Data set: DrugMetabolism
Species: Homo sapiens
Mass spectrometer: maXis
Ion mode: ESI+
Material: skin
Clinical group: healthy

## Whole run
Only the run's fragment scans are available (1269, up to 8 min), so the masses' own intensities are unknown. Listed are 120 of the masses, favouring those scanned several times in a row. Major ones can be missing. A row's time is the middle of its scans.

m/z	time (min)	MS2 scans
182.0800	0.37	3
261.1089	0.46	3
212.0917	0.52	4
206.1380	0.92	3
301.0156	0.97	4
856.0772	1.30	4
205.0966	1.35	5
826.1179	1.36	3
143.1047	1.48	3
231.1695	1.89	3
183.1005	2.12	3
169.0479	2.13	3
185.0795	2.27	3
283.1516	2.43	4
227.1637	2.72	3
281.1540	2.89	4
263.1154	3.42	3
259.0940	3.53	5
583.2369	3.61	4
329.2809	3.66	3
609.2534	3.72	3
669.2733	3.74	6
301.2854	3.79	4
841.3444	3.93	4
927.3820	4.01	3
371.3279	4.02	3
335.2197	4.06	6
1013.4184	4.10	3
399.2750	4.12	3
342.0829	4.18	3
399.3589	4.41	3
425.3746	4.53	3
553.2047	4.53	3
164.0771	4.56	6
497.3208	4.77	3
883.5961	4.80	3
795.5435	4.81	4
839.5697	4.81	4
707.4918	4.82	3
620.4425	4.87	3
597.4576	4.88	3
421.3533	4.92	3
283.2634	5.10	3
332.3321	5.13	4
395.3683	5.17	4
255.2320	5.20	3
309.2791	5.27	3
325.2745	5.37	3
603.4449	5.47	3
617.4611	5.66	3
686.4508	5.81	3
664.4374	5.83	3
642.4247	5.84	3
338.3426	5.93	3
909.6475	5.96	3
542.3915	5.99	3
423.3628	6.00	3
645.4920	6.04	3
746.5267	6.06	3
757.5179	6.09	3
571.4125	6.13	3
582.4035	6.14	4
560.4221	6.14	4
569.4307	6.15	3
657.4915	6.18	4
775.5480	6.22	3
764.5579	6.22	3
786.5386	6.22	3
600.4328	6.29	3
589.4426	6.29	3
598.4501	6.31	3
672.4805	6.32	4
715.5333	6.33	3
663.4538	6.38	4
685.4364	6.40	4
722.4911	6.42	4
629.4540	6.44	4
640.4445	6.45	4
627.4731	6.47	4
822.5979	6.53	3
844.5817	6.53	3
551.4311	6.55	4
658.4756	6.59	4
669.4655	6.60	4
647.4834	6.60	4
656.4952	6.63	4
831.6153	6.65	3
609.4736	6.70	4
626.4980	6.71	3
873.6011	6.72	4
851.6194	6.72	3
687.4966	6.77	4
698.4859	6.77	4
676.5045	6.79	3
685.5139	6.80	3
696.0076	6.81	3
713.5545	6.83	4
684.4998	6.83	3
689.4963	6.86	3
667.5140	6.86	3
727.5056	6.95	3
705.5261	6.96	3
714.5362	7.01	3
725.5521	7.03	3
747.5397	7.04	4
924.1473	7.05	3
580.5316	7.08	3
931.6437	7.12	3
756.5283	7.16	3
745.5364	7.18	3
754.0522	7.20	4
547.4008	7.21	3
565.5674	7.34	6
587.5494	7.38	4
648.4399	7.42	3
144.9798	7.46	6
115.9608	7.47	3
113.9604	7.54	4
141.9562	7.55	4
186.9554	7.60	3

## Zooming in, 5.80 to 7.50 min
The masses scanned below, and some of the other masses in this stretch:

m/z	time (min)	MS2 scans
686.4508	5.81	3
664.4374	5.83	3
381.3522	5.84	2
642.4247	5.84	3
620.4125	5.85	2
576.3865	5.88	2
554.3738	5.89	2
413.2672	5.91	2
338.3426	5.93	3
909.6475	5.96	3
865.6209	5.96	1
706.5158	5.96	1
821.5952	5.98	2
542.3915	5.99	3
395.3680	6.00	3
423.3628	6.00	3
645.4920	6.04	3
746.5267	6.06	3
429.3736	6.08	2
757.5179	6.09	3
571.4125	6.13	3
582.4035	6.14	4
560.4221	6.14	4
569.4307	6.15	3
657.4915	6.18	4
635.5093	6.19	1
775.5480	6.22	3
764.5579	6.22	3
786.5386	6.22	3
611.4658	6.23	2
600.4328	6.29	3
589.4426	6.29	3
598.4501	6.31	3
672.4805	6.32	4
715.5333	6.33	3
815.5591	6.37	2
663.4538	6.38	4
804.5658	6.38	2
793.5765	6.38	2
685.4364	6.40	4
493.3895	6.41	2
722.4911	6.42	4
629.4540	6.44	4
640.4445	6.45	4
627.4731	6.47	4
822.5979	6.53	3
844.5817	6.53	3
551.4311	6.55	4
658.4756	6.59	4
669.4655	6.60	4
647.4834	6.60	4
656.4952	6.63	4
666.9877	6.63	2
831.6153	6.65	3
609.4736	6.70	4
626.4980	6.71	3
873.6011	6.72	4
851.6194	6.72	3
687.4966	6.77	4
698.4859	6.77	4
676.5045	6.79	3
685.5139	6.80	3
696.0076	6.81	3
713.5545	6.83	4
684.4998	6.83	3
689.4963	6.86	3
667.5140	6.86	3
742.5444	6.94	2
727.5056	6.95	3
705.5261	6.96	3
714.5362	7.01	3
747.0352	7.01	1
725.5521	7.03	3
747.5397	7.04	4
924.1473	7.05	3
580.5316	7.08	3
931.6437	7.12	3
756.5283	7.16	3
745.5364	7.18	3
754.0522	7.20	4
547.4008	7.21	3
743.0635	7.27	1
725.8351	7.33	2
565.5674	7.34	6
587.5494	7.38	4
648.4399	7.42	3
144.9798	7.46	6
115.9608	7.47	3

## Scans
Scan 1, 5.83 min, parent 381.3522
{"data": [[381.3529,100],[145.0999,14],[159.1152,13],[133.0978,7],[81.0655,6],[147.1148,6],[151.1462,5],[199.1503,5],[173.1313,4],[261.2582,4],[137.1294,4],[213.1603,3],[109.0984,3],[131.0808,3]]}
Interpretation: Likely formula C28H48O2 ([M+H-2H2O]+, ion C28H45+). Class: Steroids and steroid derivatives.
Structure candidates for C28H48O2 [M+H-2H2O]+, most likely first:
- CC(C)C(C)CCC(C)C1CCC2C3C(O)C=C4CC(O)CCC4(C)C3CCC12C: 10%
- not listed: 90%
Peak assignments:
- m/z 145.0999 C11H13+
- m/z 147.1148 C11H15+
- m/z 151.1462 C11H19+
- m/z 159.1152 C12H15+
- m/z 173.1313 C13H17+
- m/z 261.2582 C19H33+ loss of C9H12
- m/z 381.3529 precursor

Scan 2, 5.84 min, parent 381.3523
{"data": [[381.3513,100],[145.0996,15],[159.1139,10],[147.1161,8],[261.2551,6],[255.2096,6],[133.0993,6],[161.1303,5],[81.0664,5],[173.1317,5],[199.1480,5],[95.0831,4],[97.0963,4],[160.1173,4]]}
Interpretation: The ion is C28H45+. Class: Steroids and steroid derivatives.
Peak assignments:
- m/z 133.0993 C10H13+
- m/z 145.0996 C11H13+
- m/z 147.1161 C11H15+
- m/z 161.1303 C12H17+
- m/z 173.1317 C13H17+
- m/z 199.1480 C15H19+ loss of C13H26
- m/z 255.2096 C19H27+ loss of C9H18
- m/z 261.2551 C19H33+ loss of C9H12
- m/z 381.3513 precursor

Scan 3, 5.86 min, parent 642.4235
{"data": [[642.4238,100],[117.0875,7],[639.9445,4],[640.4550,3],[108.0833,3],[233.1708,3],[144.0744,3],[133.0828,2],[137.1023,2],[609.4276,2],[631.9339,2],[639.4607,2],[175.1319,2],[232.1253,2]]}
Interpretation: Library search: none. Formula: undetermined.

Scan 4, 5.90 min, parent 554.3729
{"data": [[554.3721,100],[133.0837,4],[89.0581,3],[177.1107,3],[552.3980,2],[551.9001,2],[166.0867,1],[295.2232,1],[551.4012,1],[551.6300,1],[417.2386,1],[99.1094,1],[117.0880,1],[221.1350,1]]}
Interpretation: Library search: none. Formula: undetermined. Low-mass fragments fit 89.0581 C4H9O2+. Possible markers: 89.0581 (polyethylene glycol unit).

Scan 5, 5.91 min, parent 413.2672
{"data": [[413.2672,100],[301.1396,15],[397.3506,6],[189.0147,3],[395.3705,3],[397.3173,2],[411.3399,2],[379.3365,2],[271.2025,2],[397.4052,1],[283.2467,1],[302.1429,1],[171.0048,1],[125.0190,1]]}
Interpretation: Tentatively Diisooctyl phthalate, CC(C)CCCCCOC(=O)c1ccccc1C(=O)OCCCCCC(C)C or a related isomer (C24H38O4, [M+Na]+). Class: Benzene and substituted derivatives.
Peak assignments:
- m/z 125.0190 C4H6NaO3+
- m/z 189.0147 C8H6NaO4+
- m/z 301.1396 C16H22NaO4+ loss of C8H16
- m/z 413.2672 precursor

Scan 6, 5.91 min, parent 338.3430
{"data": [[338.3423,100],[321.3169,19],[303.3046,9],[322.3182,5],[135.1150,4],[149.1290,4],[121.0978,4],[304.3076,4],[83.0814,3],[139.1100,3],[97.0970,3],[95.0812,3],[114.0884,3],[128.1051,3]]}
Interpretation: Lipid FA 22:1 amide (C22H43NO, [M+H]+); chains and positions are not fixed.
Peak assignments:
- m/z 128.1051 C7H14NO+
- m/z 135.1150 C10H15+
- m/z 139.1100 C9H15O+ loss of C13H29N
- m/z 303.3046 C22H39+ loss of H2O + NH3
- m/z 321.3169 C22H41O+ loss of NH3
- m/z 338.3423 precursor

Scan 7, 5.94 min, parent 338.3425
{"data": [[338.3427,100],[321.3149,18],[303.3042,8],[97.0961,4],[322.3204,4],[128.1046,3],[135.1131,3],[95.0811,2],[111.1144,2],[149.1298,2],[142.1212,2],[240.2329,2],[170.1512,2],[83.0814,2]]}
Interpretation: A weak lead: FA 22:1 amide, C22H43NO, [M+H]+.
Peak assignments:
- m/z 142.1212 C8H16NO+ loss of C14H28
- m/z 240.2329 C15H30NO+ loss of C7H14
- m/z 303.3042 C22H39+ loss of H2O + NH3
- m/z 321.3149 C22H41O+ loss of NH3
- m/z 338.3427 precursor

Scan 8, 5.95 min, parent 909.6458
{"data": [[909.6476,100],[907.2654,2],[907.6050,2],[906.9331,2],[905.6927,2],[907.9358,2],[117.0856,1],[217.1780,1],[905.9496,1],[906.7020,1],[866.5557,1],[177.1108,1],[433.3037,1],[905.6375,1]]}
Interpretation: Ion formula probably C46H94NaO15+. This ion alone may not settle the call.

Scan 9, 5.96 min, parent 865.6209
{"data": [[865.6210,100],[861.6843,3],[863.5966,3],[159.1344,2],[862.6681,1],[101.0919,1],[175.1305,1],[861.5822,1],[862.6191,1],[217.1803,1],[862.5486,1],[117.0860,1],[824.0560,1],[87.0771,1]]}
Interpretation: Ion formula probably C44H90NaO14+. This ion alone may not settle the call.

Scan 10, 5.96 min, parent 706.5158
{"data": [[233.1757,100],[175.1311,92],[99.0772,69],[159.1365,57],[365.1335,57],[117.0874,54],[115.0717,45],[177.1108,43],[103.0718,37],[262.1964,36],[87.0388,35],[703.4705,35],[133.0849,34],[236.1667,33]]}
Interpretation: Ion formula probably C41H73NO6P+. This ion alone may not settle the call.

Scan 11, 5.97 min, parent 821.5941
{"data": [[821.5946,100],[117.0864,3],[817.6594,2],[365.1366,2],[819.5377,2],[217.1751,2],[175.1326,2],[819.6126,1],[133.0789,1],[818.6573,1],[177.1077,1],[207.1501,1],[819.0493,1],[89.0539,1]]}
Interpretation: Ion formula probably C42H86NaO13+. This ion alone may not settle the call.

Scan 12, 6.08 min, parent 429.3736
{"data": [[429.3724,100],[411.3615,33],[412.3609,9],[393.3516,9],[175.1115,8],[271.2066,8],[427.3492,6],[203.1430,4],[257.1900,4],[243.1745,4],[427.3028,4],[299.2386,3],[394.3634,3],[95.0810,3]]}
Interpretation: The ion is C29H49O2+.
Peak assignments:
- m/z 175.1115 C12H15O+
- m/z 203.1430 C14H19O+
- m/z 243.1745 C17H23O+ loss of C12H26O
- m/z 257.1900 C18H25O+ loss of C11H24O
- m/z 271.2066 C19H27O+ loss of C10H22O
- m/z 299.2386 C21H31O+ loss of C8H18O
- m/z 393.3516 C29H45+ loss of 2 H2O
- m/z 411.3615 C29H47O+ loss of H2O
- m/z 429.3724 precursor

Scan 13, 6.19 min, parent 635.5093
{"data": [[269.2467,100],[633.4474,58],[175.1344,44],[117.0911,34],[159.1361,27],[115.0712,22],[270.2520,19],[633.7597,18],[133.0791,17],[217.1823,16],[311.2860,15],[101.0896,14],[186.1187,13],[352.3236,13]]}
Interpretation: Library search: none. Formula: undetermined.

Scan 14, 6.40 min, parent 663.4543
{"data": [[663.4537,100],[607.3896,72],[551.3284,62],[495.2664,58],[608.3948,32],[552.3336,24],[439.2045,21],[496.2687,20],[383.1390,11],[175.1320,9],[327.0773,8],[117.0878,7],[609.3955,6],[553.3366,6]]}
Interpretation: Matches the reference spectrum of Tris(2,4-di-tert-butylphenyl)phosphate. Formula C42H63O4P, ion [M+H]+, structure CC(C)(C)c1ccc(OP(=O)(Oc2ccc(C(C)(C)C)cc2C(C)(C)C)Oc2ccc(C(C)(C)C)cc2C(C)(C)C)c(C(C)(C)C)c1. Compound class: Organic acids and derivatives > Organic phosphoric acids and derivatives.
Peak assignments:
- m/z 383.1390 C22H24O4P+
- m/z 439.2045 C26H32O4P+
- m/z 495.2664 C30H40O4P+ loss of C12H24
- m/z 551.3284 C34H48O4P+ loss of C8H16
- m/z 607.3896 C38H56O4P+ loss of C4H8
- m/z 663.4537 precursor

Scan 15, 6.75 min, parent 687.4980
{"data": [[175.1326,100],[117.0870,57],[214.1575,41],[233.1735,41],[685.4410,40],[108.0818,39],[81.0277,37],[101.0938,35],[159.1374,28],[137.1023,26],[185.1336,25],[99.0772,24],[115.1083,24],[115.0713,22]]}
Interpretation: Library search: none. Formula: undetermined. Low-mass fragments fit 108.0818 C7H10N+.

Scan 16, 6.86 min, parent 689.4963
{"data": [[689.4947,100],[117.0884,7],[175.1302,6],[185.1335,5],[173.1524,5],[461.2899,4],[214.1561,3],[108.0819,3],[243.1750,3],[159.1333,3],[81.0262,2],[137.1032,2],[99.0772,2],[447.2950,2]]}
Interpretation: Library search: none. Formula: undetermined. Low-mass fragments fit 108.0819 C7H10N+.

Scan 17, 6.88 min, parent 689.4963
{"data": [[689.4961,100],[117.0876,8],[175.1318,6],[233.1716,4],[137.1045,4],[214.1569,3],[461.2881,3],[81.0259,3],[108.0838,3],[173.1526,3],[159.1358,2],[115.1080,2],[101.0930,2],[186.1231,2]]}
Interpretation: Ion formula probably C39H70NaO8+. The call may need more than this one scan.

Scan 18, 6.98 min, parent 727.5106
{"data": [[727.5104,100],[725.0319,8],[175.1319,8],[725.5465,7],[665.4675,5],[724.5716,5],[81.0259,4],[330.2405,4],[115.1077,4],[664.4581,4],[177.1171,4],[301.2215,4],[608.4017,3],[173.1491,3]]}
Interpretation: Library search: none. Formula: undetermined.

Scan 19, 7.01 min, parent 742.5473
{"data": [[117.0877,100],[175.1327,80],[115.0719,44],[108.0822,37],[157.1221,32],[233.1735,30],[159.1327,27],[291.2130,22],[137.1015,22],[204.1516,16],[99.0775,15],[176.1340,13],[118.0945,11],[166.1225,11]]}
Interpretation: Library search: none. Formula: undetermined.

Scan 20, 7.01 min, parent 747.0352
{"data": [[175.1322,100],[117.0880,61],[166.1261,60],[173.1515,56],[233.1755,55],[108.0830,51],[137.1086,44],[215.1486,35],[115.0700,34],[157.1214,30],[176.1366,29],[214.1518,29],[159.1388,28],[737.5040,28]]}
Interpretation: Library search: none. Formula: undetermined. Low-mass fragments fit 159.1388 C9H19O2+.

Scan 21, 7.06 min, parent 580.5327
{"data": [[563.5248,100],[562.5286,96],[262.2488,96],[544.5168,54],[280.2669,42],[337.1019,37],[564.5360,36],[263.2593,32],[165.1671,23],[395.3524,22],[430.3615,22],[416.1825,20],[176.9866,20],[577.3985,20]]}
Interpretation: The ion is C36H70NO4+. This scan alone may not settle the call. Some main peaks are unassigned, so the spectrum may be mixed.

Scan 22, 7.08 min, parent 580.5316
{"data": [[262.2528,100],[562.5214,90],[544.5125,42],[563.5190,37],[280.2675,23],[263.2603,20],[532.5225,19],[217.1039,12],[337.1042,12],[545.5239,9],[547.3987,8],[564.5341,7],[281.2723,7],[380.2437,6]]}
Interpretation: Likely formula C36H69NO4 ([M+H]+, ion C36H70NO4+).
Peak assignments:
- m/z 262.2528 C18H32N+
- m/z 562.5214 C36H68NO3+ loss of H2O

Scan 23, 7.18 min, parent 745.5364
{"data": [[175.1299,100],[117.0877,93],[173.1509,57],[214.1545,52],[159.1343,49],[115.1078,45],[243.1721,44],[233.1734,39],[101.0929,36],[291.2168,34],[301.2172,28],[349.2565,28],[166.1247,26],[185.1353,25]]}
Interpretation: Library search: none. Formula: undetermined.

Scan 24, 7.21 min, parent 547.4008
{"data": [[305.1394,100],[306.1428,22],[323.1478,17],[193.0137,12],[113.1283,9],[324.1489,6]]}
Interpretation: C33H54O6, [M+H]+: Tris(2-ethylhexyl)trimellitate or an isomer (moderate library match). c1(C(=O)OCC(CC)CCCC)ccc(C(=O)OCC(CC)CCCC)cc1C(=O)OCC(CC)CCCC. Belongs to Benzene and substituted derivatives.
Peak assignments:
- m/z 193.0137 C9H5O5+
- m/z 305.1394 C17H21O5+
- m/z 323.1478 C17H23O6+

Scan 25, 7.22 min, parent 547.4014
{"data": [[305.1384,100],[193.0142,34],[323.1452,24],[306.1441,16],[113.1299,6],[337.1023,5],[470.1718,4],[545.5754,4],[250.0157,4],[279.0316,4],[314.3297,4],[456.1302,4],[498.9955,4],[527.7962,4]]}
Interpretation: Likely formula C33H54O6 ([M+H]+, ion C33H55O6+). Class: Benzene and substituted derivatives.
Peak assignments:
- m/z 193.0142 C9H5O5+
- m/z 305.1384 C17H21O5+
- m/z 323.1452 C17H23O6+

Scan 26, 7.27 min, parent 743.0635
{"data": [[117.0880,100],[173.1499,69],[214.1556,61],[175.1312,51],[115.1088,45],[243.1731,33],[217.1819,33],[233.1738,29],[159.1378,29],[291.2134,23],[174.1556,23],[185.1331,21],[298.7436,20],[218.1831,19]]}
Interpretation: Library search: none. Formula: undetermined.

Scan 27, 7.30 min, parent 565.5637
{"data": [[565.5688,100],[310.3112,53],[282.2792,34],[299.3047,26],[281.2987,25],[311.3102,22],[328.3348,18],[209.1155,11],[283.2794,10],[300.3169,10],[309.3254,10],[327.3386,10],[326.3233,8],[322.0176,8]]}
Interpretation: The ion is C36H73N2O2+. This scan alone may not settle the call.

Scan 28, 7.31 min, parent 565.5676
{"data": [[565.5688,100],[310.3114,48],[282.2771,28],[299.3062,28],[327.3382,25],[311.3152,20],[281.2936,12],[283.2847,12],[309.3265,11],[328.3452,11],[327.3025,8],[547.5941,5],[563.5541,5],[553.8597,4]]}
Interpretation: Tentatively N-[2-(hexadecanoylamino)ethyl]octadecanamide, CCCCCCCCCCCCCCCCCC(=O)NCCNC(=O)CCCCCCCCCCCCCCC or a related isomer (C36H72N2O2, [M+H]+).
Peak assignments:
- m/z 281.2936 C18H37N2+
- m/z 282.2771 C18H36NO+
- m/z 299.3062 C18H39N2O+
- m/z 309.3265 C20H41N2+
- m/z 310.3114 C20H40NO+
- m/z 327.3025 C19H39N2O2+
- m/z 327.3382 C20H43N2O+
- m/z 565.5688 precursor

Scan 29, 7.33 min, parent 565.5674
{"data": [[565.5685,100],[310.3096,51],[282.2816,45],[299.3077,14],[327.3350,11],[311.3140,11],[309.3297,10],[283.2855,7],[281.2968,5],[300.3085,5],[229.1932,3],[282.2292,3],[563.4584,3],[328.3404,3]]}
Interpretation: The ion is C36H73N2O2+. This scan alone may not settle the call.

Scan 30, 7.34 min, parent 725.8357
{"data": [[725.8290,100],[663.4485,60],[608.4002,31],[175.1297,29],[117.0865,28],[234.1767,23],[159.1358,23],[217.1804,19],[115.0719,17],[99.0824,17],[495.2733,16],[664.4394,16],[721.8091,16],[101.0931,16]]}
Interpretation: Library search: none. Formula: undetermined.

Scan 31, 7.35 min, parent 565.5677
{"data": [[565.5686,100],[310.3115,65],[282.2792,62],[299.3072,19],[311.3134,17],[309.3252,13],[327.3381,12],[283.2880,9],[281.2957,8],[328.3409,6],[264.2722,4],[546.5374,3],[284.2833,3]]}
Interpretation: [M+H]+ of C36H72N2O2; probably N-[2-(hexadecanoylamino)ethyl]octadecanamide, CCCCCCCCCCCCCCCCCC(=O)NCCNC(=O)CCCCCCCCCCCCCCC or a near isomer.
Peak assignments:
- m/z 281.2957 C18H37N2+
- m/z 282.2792 C18H36NO+
- m/z 299.3072 C18H39N2O+
- m/z 309.3252 C20H41N2+
- m/z 310.3115 C20H40NO+
- m/z 327.3381 C20H43N2O+
- m/z 565.5686 precursor

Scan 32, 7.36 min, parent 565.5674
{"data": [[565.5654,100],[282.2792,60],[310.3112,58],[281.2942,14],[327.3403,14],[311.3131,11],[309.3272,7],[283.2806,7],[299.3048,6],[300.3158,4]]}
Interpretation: [M+H]+ of C36H72N2O2; probably N-[2-(hexadecanoylamino)ethyl]octadecanamide, CCCCCCCCCCCCCCCCCC(=O)NCCNC(=O)CCCCCCCCCCCCCCC or a near isomer. Class: Fatty Acyls.
Peak assignments:
- m/z 281.2942 C18H37N2+
- m/z 282.2792 C18H36NO+
- m/z 299.3048 C18H39N2O+
- m/z 309.3272 C20H41N2+
- m/z 310.3112 C20H40NO+
- m/z 565.5654 precursor

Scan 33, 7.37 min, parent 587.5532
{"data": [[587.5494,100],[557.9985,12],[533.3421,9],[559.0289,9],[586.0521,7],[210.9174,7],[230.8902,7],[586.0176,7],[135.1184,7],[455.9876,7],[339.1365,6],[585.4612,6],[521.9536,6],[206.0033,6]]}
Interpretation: Comes out with scan 31, and together they fit one molecule, C36H72N2O2, as [M+H]+ there and [M+Na]+ here. That would make the ion C36H72N2NaO2+.

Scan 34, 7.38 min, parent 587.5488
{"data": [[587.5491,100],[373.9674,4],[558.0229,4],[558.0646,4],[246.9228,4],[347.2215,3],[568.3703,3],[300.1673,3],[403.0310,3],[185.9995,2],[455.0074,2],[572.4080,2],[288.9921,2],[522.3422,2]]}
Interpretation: Comes out with scan 31, and the two masses fit one molecule, C36H72N2O2, as [M+H]+ there and [M+Na]+ here. The ion is then C36H72N2NaO2+.

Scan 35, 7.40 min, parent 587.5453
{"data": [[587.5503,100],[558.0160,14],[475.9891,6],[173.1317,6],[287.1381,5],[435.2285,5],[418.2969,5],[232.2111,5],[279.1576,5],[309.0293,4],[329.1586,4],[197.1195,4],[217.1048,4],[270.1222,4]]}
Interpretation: Comes out with scan 31, and the two masses fit one molecule, C36H72N2O2, as [M+H]+ there and [M+Na]+ here. The ion is then C36H72N2NaO2+.

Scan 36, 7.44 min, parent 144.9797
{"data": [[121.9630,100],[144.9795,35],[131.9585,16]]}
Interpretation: Likely inorganic or metal-containing ion. This scan alone may not settle the call.

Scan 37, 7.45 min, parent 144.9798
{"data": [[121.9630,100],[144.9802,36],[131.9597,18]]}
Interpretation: Likely inorganic or metal-containing ion. This scan alone may not settle the call.

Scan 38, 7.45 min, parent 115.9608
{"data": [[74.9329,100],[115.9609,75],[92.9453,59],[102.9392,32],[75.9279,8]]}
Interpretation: Likely inorganic or metal-containing ion.

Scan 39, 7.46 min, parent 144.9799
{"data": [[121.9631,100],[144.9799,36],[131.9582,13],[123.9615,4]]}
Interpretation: Likely inorganic or metal-containing ion. This scan alone may not settle the call.

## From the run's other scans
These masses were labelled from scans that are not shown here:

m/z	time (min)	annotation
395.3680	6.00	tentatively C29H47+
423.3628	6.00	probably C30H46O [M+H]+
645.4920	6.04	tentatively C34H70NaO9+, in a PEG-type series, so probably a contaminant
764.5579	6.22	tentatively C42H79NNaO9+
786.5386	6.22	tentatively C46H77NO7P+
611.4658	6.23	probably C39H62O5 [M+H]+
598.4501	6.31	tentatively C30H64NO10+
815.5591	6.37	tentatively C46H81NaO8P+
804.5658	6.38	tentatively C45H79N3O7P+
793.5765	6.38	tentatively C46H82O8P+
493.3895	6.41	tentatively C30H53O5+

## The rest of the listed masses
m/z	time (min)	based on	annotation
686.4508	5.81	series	probably an ethoxylated polymer, in a series 44.026 Da apart in neutral mass
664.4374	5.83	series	probably an ethoxylated polymer, in a series 44.026 Da apart in neutral mass
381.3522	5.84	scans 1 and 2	probably C28H48O2 [M+H-2H2O]+
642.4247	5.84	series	probably an ethoxylated polymer, in a series 44.026 Da apart in neutral mass
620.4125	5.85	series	probably an ethoxylated polymer, in a series 44.026 Da apart in neutral mass
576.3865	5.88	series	probably an ethoxylated polymer, in a series 44.026 Da apart in neutral mass
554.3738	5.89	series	probably an ethoxylated polymer, in a series 44.026 Da apart in neutral mass
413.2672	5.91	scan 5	tentatively Diisooctyl phthalate or an isomer, C24H38O4 [M+Na]+, usually a lab contaminant
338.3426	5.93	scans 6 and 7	FA 22:1 amide, C22H43NO [M+H]+, usually a lab contaminant
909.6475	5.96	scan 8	tentatively C46H94NaO15+, in a PEG-type series, so probably a contaminant
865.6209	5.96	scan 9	tentatively C44H90NaO14+, in a PEG-type series, so probably a contaminant
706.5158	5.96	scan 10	tentatively C41H73NO6P+
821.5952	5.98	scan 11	tentatively C42H86NaO13+, in a PEG-type series, so probably a contaminant
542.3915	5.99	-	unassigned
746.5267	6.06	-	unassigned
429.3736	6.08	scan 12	C29H49O2+
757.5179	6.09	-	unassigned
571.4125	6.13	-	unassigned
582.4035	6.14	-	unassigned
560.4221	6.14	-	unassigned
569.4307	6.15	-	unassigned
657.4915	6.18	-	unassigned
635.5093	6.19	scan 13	unassigned
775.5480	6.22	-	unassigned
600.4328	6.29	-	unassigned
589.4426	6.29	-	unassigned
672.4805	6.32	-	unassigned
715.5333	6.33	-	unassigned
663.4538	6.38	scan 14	putatively Tris(2,4-di-tert-butylphenyl)phosphate, C42H63O4P [M+H]+, usually a lab contaminant
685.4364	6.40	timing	probably [M+Na]+ of the molecule that gives 663.4538 (putatively Tris(2,4-di-tert-butylphenyl)phosphate), usually a lab contaminant
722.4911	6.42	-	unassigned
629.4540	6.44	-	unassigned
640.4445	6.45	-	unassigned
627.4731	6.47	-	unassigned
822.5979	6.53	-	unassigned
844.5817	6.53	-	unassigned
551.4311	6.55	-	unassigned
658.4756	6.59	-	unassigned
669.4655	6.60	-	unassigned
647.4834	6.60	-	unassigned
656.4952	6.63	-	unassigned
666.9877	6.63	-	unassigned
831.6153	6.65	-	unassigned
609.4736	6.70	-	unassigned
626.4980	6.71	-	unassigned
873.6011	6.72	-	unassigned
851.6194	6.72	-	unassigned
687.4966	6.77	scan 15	unassigned
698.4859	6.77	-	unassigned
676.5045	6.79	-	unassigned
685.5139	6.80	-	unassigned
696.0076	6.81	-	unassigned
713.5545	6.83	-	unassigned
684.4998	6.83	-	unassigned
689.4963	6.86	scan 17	tentatively C39H70NaO8+
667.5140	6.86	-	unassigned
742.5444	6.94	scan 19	unassigned
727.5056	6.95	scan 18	unassigned
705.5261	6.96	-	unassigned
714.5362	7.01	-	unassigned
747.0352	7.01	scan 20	unassigned
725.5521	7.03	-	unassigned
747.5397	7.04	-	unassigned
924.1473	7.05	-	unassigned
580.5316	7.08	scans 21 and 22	probably C36H69NO4 [M+H]+
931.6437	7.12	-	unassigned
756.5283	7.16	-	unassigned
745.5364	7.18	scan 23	unassigned
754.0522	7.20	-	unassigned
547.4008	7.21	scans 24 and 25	tentatively Tris(2-ethylhexyl)trimellitate or an isomer, C33H54O6 [M+H]+, usually a lab contaminant
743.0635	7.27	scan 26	unassigned
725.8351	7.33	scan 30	unassigned
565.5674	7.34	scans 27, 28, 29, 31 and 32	likely N-[2-(hexadecanoylamino)ethyl]octadecanamide or an isomer, C36H72N2O2 [M+H]+, usually a lab contaminant
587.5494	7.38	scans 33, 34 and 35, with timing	probably [M+Na]+ of the molecule that gives 565.5674 (likely N-[2-(hexadecanoylamino)ethyl]octadecanamide or an isomer), usually a lab contaminant
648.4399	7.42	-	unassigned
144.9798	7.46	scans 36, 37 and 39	probably an inorganic or metal-containing ion
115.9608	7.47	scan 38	probably an inorganic or metal-containing ion

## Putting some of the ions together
- At 6.38 min, 2 masses probably come from one molecule, putatively Tris(2,4-di-tert-butylphenyl)phosphate (C42H63O4P), usually a lab contaminant: 663.4538 [M+H]+ and 685.4364 [M+Na]+.
- At 7.34 min, 2 masses probably come from one molecule, likely N-[2-(hexadecanoylamino)ethyl]octadecanamide or an isomer (C36H72N2O2), usually a lab contaminant: 565.5674 [M+H]+ and 587.5494 [M+Na]+.